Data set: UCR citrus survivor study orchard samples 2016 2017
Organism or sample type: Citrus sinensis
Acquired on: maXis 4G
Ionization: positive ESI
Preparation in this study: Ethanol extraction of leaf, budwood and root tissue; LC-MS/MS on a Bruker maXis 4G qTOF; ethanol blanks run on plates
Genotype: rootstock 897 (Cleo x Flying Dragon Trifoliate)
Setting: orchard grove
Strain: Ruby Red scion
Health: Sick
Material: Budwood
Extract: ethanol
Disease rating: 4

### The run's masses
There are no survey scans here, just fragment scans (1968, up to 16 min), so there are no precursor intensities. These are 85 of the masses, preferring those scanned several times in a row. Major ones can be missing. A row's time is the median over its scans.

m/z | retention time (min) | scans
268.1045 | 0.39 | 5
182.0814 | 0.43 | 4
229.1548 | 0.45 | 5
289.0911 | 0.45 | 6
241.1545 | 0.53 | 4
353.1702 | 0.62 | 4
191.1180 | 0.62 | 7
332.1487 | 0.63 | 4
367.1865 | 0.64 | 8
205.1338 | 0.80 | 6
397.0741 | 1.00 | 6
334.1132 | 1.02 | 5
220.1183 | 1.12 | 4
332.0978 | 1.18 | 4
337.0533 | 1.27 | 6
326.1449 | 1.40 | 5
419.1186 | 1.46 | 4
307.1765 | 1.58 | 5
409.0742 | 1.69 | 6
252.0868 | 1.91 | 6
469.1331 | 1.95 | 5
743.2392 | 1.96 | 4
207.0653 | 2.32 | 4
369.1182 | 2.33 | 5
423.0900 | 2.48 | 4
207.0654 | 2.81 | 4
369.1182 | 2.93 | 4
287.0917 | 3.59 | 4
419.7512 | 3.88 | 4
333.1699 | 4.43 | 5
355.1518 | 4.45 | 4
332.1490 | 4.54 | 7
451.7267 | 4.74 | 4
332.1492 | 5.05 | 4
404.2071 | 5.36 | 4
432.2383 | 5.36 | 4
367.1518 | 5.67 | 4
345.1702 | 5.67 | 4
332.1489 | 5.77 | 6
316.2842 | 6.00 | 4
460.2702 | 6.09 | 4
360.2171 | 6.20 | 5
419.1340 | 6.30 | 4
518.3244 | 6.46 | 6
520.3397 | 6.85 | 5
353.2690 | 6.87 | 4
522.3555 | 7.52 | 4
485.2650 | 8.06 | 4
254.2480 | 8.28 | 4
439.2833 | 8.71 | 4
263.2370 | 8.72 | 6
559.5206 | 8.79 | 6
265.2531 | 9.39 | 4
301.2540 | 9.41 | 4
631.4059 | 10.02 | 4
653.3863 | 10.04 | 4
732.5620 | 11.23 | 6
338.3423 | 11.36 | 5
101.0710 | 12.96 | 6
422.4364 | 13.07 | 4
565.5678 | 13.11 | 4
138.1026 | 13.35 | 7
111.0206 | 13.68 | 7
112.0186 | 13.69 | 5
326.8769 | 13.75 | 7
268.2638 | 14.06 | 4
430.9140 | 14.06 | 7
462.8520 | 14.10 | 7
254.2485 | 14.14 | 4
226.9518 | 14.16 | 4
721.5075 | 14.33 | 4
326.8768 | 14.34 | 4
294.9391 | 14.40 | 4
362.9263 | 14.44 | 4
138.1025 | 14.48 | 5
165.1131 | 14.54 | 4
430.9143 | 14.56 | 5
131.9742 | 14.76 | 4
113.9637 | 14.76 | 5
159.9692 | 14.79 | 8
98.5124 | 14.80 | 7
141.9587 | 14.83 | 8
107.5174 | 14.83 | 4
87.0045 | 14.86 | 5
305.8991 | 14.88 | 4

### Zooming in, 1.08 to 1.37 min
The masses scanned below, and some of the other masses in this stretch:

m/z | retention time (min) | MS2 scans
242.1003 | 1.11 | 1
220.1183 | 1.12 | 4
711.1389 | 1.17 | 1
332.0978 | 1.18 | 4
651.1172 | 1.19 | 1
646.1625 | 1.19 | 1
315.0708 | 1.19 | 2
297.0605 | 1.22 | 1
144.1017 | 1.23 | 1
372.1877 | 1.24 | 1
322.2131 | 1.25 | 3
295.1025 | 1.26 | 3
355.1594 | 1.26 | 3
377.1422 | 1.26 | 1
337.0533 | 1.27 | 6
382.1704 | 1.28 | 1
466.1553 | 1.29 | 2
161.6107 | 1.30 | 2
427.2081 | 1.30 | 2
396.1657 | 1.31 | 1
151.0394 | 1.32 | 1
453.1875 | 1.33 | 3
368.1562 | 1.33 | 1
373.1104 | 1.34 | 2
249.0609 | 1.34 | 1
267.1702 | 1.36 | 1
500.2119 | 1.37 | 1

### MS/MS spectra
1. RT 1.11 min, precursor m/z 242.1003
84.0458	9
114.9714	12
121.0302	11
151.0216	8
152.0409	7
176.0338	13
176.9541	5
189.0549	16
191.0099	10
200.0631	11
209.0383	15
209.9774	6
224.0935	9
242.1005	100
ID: Best ion formula, uncertain: C9H17NNaO5+. This ion alone may not settle the call.

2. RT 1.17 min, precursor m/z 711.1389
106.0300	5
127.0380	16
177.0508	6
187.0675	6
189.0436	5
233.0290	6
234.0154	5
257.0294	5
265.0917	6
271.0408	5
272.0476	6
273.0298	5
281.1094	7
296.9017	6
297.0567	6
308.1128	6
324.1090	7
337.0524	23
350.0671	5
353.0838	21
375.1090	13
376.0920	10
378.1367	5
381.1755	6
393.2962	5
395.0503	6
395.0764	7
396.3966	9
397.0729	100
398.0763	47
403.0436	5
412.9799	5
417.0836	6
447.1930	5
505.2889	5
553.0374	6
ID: Best ion formula, uncertain: C28H32NaO20+. This scan alone may not settle the call.
Peaks: 233.0290 = C8H9O8+; 257.0294 = C10H9O8+; 265.0917 = C10H17O8+; 337.0524 = C13H14NaO9+; 353.0838 = C14H18NaO9+; 375.1090 = C19H19O8+; 376.0920 = C20H17NaO6+•; 395.0764 = C21H15O8+; 397.0729 = C15H18NaO11+

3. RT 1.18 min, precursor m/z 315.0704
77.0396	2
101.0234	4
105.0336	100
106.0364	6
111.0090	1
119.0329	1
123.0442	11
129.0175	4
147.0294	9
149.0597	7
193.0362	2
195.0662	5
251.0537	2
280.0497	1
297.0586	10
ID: Tentatively 2-benzoyloxy-3,4,5-trihydroxyhexanedioic acid, O=C(OC(C(=O)O)C(O)C(O)C(O)C(=O)O)c1ccccc1 (C13H14O9, [M+H]+).
Ranked candidates for C13H14O9 [M+H]+: 2-benzoyloxy-3,4,5-trihydroxyhexanedioic acid, O=C(OC(C(=O)O)C(O)C(O)C(O)C(=O)O)c1ccccc1: 65%; other: 35%
Peaks: 101.0234 = C4H5O3+; 105.0336 = C7H5O+; 123.0442 = C7H7O2+; 147.0294 = C5H7O5+; 149.0597 = C9H9O2+; 195.0662 = C10H11O4+

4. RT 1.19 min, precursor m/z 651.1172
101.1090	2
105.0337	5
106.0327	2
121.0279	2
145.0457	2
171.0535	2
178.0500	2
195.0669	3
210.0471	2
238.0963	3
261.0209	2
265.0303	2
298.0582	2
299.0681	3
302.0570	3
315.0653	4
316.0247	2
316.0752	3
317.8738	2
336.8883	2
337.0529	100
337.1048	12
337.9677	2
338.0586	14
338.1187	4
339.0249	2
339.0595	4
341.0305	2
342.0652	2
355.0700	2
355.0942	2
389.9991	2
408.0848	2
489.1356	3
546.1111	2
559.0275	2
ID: Appears at about the same time as scan 3, and the two masses fit one molecule, C13H14O9, as [M+H]+ there and [2M+Na]+ here. The ion is then C26H28NaO18+.
Peaks: 105.0337 = C7H5O+; 337.0529 = C13H14NaO9+; 337.1048 = C18H18NaO5+

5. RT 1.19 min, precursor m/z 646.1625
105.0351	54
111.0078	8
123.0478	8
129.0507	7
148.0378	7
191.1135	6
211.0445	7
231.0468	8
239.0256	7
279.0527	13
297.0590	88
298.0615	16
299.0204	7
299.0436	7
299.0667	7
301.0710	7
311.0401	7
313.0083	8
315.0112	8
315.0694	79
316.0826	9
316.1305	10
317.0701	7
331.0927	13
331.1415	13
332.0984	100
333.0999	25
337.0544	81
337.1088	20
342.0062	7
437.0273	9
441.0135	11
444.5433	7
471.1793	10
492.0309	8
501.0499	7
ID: Appears at about the same time as scan 3, and together they fit one molecule, C13H14O9, as [M+H]+ there and [2M+NH4]+ here. So this ion is probably C26H32NO18+.
Peaks: 111.0078 = C5H3O3+; 211.0445 = C6H11O8+; 279.0527 = C16H9NO4+•; 301.0710 = C16H13O6+; 311.0401 = C13H11O9+; 316.0826 = C16H14NO6+; 316.1305 = C18H20O5+•; 331.1415 = C18H21NO5+•; 332.0984 = C13H18NO9+; 337.0544 = C15H13O9+; 337.1088 = C20H17O5+; 441.0135 = C13H13O17+; 501.0499 = C19H17O16+

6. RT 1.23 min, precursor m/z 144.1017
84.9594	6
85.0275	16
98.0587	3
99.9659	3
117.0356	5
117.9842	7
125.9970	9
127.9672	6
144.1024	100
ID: Best ion formula, uncertain: C7H14NO2+.

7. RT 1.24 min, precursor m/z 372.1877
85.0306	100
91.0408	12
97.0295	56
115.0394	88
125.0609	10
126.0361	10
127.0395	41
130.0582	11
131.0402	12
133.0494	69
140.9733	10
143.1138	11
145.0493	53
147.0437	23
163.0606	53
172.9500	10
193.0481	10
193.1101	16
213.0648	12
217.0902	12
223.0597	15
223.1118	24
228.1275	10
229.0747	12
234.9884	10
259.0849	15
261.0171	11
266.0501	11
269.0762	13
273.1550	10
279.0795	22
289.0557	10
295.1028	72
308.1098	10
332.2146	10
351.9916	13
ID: Likely formula C14H26O10 ([M+NH4]+, ion C14H30NO10+). This scan alone may not settle the call.
Ranked candidates for C14H26O10 [M+NH4]+: CCCOC1OC(CO)C(O)C(O)C1OC1OCC(O)C(O)C1O: 26%; CCCOC1OC(COC2OCC(O)C(O)C2O)C(O)C(O)C1O: 11%; CC(C)OC1OC(COC2OCC(O)C(O)C2O)C(O)C(O)C1O: 9%; CC(C)OC1OC(COC2OC(CO)C(O)C2O)C(O)C(O)C1O: 7%; CC(C)OC1OC(COC2OCC(O)(CO)C2O)C(O)C(O)C1O: 3%; other: 44%
Peaks: 97.0295 = C5H5O2+; 115.0394 = C5H7O3+; 127.0395 = C6H7O3+; 133.0494 = C5H9O4+; 145.0493 = C6H9O4+; 147.0437 = C9H7O2+; 163.0606 = C6H11O5+; 193.1101 = C11H15NO2+•; 295.1028 = C11H19O9+

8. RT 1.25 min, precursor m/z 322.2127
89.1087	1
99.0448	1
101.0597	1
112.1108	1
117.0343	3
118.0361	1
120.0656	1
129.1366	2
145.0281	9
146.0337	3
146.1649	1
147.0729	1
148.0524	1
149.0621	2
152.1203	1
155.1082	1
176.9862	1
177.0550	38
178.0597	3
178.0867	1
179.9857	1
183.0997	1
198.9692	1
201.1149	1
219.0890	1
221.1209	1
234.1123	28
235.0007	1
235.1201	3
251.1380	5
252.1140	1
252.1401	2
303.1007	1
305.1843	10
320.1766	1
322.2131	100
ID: Likely formula C17H27N3O3 ([M+H]+, ion C17H28N3O3+). Likely class: Phenols.
Ranked candidates for C17H27N3O3 [M+H]+: COc1cc(C=CC(=O)NCCCNCCCCN)ccc1O (in silico): 18%; COc1cc(C=CC(=O)NCCCCNCCCN)ccc1O: 15%; other: 67%
Peaks: 117.0343 = C8H5O+; 145.0281 = C9H5O2+; 177.0550 = C10H9O3+; 234.1123 = C13H16NO3+ (loss of C4H12N2); 322.2131 = C17H28N3O3+ (precursor)

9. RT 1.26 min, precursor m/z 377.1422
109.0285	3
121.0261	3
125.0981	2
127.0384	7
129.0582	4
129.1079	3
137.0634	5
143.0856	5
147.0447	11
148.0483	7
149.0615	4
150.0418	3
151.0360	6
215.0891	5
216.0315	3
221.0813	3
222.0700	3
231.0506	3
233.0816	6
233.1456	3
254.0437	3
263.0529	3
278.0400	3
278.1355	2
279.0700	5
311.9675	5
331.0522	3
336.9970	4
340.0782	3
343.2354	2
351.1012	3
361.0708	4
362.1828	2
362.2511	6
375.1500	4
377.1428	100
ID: Elutes with scan 7, and together they fit one molecule, C14H26O10, as [M+NH4]+ there and [M+Na]+ here. That would make the ion C14H26NaO10+.

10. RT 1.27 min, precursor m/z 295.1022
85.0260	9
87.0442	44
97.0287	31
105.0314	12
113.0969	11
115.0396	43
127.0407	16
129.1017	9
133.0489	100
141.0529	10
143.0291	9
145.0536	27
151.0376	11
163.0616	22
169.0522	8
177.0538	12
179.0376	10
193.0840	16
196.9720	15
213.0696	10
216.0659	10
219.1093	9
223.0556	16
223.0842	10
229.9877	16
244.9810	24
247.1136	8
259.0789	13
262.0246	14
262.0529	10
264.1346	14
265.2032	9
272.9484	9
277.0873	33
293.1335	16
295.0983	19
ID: Ion formula C11H19O9+; adduct and structure open.

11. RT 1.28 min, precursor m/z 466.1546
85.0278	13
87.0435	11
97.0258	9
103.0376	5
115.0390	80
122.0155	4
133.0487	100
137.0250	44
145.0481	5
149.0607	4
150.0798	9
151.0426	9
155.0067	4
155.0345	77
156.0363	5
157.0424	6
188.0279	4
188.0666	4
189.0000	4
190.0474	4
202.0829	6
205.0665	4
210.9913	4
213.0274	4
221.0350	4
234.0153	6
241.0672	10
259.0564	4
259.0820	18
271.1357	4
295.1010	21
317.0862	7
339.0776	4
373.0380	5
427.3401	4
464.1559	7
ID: Best ion formula, uncertain: C18H28NO13+. This scan alone may not settle the call.
Peaks: 85.0278 = C4H5O2+; 87.0435 = C4H7O2+; 115.0390 = C5H7O3+; 133.0487 = C5H9O4+; 155.0345 = C7H7O4+; 259.0820 = C11H15O7+; 317.0862 = C13H17O9+

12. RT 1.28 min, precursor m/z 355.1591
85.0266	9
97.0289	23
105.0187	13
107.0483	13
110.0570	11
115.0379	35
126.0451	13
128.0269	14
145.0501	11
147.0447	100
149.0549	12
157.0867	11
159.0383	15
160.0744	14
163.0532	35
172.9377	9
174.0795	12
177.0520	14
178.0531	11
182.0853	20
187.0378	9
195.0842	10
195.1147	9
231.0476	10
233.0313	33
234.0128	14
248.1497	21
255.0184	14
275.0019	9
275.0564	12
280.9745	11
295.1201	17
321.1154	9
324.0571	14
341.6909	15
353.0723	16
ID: Best ion formula, uncertain: C14H27O10+. This scan alone may not settle the call.

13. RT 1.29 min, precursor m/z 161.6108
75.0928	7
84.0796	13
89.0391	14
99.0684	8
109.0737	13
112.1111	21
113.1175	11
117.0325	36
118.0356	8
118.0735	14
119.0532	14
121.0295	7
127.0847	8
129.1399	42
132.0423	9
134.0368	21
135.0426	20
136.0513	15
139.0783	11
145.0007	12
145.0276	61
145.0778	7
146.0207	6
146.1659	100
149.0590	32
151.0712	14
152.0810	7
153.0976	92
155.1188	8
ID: No formula scored well. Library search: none.

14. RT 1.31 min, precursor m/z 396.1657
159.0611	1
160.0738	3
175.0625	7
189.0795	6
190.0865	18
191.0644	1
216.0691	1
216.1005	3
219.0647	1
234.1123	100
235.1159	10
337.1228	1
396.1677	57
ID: Likely formula C19H25NO8 ([M+H]+, ion C19H26NO8+).
Ranked candidates for C19H25NO8 [M+H]+: CC(O)Cc1cc(=O)c2cc(OC3OC(CO)C(O)C(O)C3O)ccc2n1C (in silico): 12%; other: 88%
Peaks: 190.0865 = C11H12NO2+; 234.1123 = C13H16NO3+; 396.1677 = C19H26NO8+ (precursor)

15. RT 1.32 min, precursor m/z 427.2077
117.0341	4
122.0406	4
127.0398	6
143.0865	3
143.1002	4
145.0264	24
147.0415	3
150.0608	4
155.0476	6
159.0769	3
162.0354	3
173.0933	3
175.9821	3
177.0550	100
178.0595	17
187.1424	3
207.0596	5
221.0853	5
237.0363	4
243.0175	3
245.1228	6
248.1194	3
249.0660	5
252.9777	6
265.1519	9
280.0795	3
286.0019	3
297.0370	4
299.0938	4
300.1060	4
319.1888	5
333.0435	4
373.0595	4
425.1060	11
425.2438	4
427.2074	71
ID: Likely formula C20H30N2O8 ([M+H]+, ion C20H31N2O8+). This scan alone may not settle the call.
Ranked candidates for C20H30N2O8 [M+H]+: COc1cc(C=CC(=O)NCCCCN)ccc1OC1OC(CO)C(O)C(O)C1O (in silico): 21%; other: 79%
Peaks: 127.0398 = C6H7O3+; 177.0550 = C10H9O3+; 237.0363 = C6H9N2O8+; 427.2074 = C20H31N2O8+ (precursor)

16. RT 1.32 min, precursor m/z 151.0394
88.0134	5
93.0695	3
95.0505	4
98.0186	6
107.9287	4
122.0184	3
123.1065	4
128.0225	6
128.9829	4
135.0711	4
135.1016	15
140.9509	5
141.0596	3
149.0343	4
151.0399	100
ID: No formula scored well. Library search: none.

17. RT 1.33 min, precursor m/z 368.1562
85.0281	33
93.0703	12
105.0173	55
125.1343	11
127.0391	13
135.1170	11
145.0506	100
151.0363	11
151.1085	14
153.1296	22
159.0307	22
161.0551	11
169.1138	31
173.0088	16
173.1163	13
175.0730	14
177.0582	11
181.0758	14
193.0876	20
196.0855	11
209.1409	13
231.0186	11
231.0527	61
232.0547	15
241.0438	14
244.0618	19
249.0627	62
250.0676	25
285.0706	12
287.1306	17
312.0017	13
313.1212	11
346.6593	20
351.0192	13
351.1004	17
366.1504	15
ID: Best ion formula, uncertain: C14H26NO10+. This scan alone may not settle the call.

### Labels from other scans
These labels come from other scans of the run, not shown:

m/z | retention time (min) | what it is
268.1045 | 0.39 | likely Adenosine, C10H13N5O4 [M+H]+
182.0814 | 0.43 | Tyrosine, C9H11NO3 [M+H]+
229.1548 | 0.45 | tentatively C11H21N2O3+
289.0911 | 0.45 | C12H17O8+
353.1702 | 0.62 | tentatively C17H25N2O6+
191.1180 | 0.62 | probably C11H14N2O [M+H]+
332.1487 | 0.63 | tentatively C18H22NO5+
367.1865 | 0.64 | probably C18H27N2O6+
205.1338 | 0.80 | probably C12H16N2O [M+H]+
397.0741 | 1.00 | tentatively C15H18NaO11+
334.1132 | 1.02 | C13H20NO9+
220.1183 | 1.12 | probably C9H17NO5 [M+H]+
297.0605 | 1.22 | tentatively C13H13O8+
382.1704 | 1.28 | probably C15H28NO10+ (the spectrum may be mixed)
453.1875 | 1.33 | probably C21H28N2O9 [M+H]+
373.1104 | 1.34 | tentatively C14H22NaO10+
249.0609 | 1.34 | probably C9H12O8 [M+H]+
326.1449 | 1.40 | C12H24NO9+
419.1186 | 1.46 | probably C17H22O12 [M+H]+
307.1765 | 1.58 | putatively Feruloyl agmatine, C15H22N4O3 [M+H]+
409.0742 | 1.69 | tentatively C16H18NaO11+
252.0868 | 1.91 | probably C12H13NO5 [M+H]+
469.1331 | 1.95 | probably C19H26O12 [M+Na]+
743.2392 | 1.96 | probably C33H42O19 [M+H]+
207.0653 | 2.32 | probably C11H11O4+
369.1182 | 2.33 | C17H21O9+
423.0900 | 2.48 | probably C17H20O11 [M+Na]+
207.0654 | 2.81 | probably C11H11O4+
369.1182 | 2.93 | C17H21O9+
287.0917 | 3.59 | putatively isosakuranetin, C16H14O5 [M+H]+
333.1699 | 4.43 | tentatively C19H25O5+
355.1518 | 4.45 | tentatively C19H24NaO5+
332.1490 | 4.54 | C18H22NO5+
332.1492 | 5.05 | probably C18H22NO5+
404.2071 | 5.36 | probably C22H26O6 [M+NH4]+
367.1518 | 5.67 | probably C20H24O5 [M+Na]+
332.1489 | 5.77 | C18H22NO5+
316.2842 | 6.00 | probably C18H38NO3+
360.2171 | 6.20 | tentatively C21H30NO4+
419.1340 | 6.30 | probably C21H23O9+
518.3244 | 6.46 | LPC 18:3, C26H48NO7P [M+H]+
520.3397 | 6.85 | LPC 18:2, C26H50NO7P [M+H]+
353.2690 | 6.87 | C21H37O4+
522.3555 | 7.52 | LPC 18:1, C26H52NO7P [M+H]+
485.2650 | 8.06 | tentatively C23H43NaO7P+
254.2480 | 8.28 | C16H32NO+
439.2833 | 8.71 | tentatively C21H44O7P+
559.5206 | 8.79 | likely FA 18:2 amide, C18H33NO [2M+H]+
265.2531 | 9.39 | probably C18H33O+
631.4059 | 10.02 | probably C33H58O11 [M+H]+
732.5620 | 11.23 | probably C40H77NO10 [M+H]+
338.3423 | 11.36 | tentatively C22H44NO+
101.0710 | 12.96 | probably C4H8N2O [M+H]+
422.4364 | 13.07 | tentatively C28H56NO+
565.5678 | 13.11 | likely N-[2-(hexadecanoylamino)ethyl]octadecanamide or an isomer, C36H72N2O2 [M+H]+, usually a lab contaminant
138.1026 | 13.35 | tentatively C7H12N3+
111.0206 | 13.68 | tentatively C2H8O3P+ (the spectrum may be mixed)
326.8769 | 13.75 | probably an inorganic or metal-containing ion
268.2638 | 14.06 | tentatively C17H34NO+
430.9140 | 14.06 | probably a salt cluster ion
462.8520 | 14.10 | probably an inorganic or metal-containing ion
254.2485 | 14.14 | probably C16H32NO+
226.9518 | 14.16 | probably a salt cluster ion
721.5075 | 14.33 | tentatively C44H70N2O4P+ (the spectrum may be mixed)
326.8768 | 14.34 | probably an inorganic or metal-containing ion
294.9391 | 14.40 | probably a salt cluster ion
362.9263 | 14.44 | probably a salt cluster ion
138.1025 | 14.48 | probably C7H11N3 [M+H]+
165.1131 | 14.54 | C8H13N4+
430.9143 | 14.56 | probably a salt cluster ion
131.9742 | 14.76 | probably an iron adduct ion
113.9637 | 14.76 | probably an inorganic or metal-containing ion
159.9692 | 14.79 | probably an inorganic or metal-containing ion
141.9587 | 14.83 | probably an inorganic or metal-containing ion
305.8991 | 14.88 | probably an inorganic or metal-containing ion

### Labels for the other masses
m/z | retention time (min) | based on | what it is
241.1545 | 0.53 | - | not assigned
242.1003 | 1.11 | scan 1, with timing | probably [M+Na]+ of the molecule that gives 220.1183 (C9H17NO5)
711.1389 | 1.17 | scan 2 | tentatively C28H32NaO20+
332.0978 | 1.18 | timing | probably [M+NH4]+ of the molecule that gives 315.0708 (C13H14O9)
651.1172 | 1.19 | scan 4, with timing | probably [2M+Na]+ of the molecule that gives 315.0708 (C13H14O9)
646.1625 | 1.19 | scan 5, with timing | probably [2M+NH4]+ of the molecule that gives 315.0708 (C13H14O9)
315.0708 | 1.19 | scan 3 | tentatively 2-benzoyloxy-3,4,5-trihydroxyhexanedioic acid, C13H14O9 [M+H]+
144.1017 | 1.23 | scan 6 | tentatively C7H14NO2+
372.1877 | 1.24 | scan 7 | probably C14H26O10 [M+NH4]+
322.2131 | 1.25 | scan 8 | probably C17H27N3O3 [M+H]+
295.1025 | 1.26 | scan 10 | probably C11H19O9+
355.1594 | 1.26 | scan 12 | tentatively C14H27O10+
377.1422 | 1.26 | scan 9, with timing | probably [M+Na]+ of the molecule that gives 372.1877 (C14H26O10)
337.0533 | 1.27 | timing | probably [M+Na]+ of the molecule that gives 315.0708 (C13H14O9)
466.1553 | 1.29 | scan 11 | tentatively C18H28NO13+
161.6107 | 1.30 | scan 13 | not assigned
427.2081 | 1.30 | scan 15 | probably C20H30N2O8 [M+H]+
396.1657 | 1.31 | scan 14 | probably C19H25NO8 [M+H]+
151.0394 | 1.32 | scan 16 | not assigned
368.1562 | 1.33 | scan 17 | tentatively C14H26NO10+
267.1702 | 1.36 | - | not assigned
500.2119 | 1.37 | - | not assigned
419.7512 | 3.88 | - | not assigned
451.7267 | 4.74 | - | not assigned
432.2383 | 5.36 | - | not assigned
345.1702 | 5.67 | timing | probably [M+H]+ of the molecule that gives 367.1518 (C20H24O5)
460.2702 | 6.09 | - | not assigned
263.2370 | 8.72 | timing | probably [M+H-NH3]+ of the molecule that gives 559.5206 (likely FA 18:2 amide)
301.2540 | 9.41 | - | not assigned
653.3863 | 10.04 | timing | probably [M+Na]+ of the molecule that gives 631.4059 (C33H58O11)
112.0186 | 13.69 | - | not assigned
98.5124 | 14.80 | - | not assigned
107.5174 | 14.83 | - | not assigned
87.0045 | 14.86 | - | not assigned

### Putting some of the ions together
- At 1.12 min, 2 masses probably come from one molecule, C9H17NO5: 220.1183 [M+H]+ and 242.1003 [M+Na]+.
- At 1.19 min, 5 masses probably come from one molecule, tentatively 2-benzoyloxy-3,4,5-trihydroxyhexanedioic acid (C13H14O9): 315.0708 [M+H]+, 337.0533 [M+Na]+, 332.0978 [M+NH4]+, 651.1172 [2M+Na]+ and 646.1625 [2M+NH4]+.
- At 1.24 min, 2 masses probably come from one molecule, C14H26O10: 372.1877 [M+NH4]+ and 377.1422 [M+Na]+.
- At 5.67 min, 2 masses probably come from one molecule, C20H24O5: 367.1518 [M+Na]+ and 345.1702 [M+H]+.
- At 8.79 min, 2 masses probably come from one molecule, likely FA 18:2 amide (C18H33NO): 559.5206 [2M+H]+ and 263.2370 [M+H-NH3]+.
- At 10.02 min, 2 masses probably come from one molecule, C33H58O11: 631.4059 [M+H]+ and 653.3863 [M+Na]+.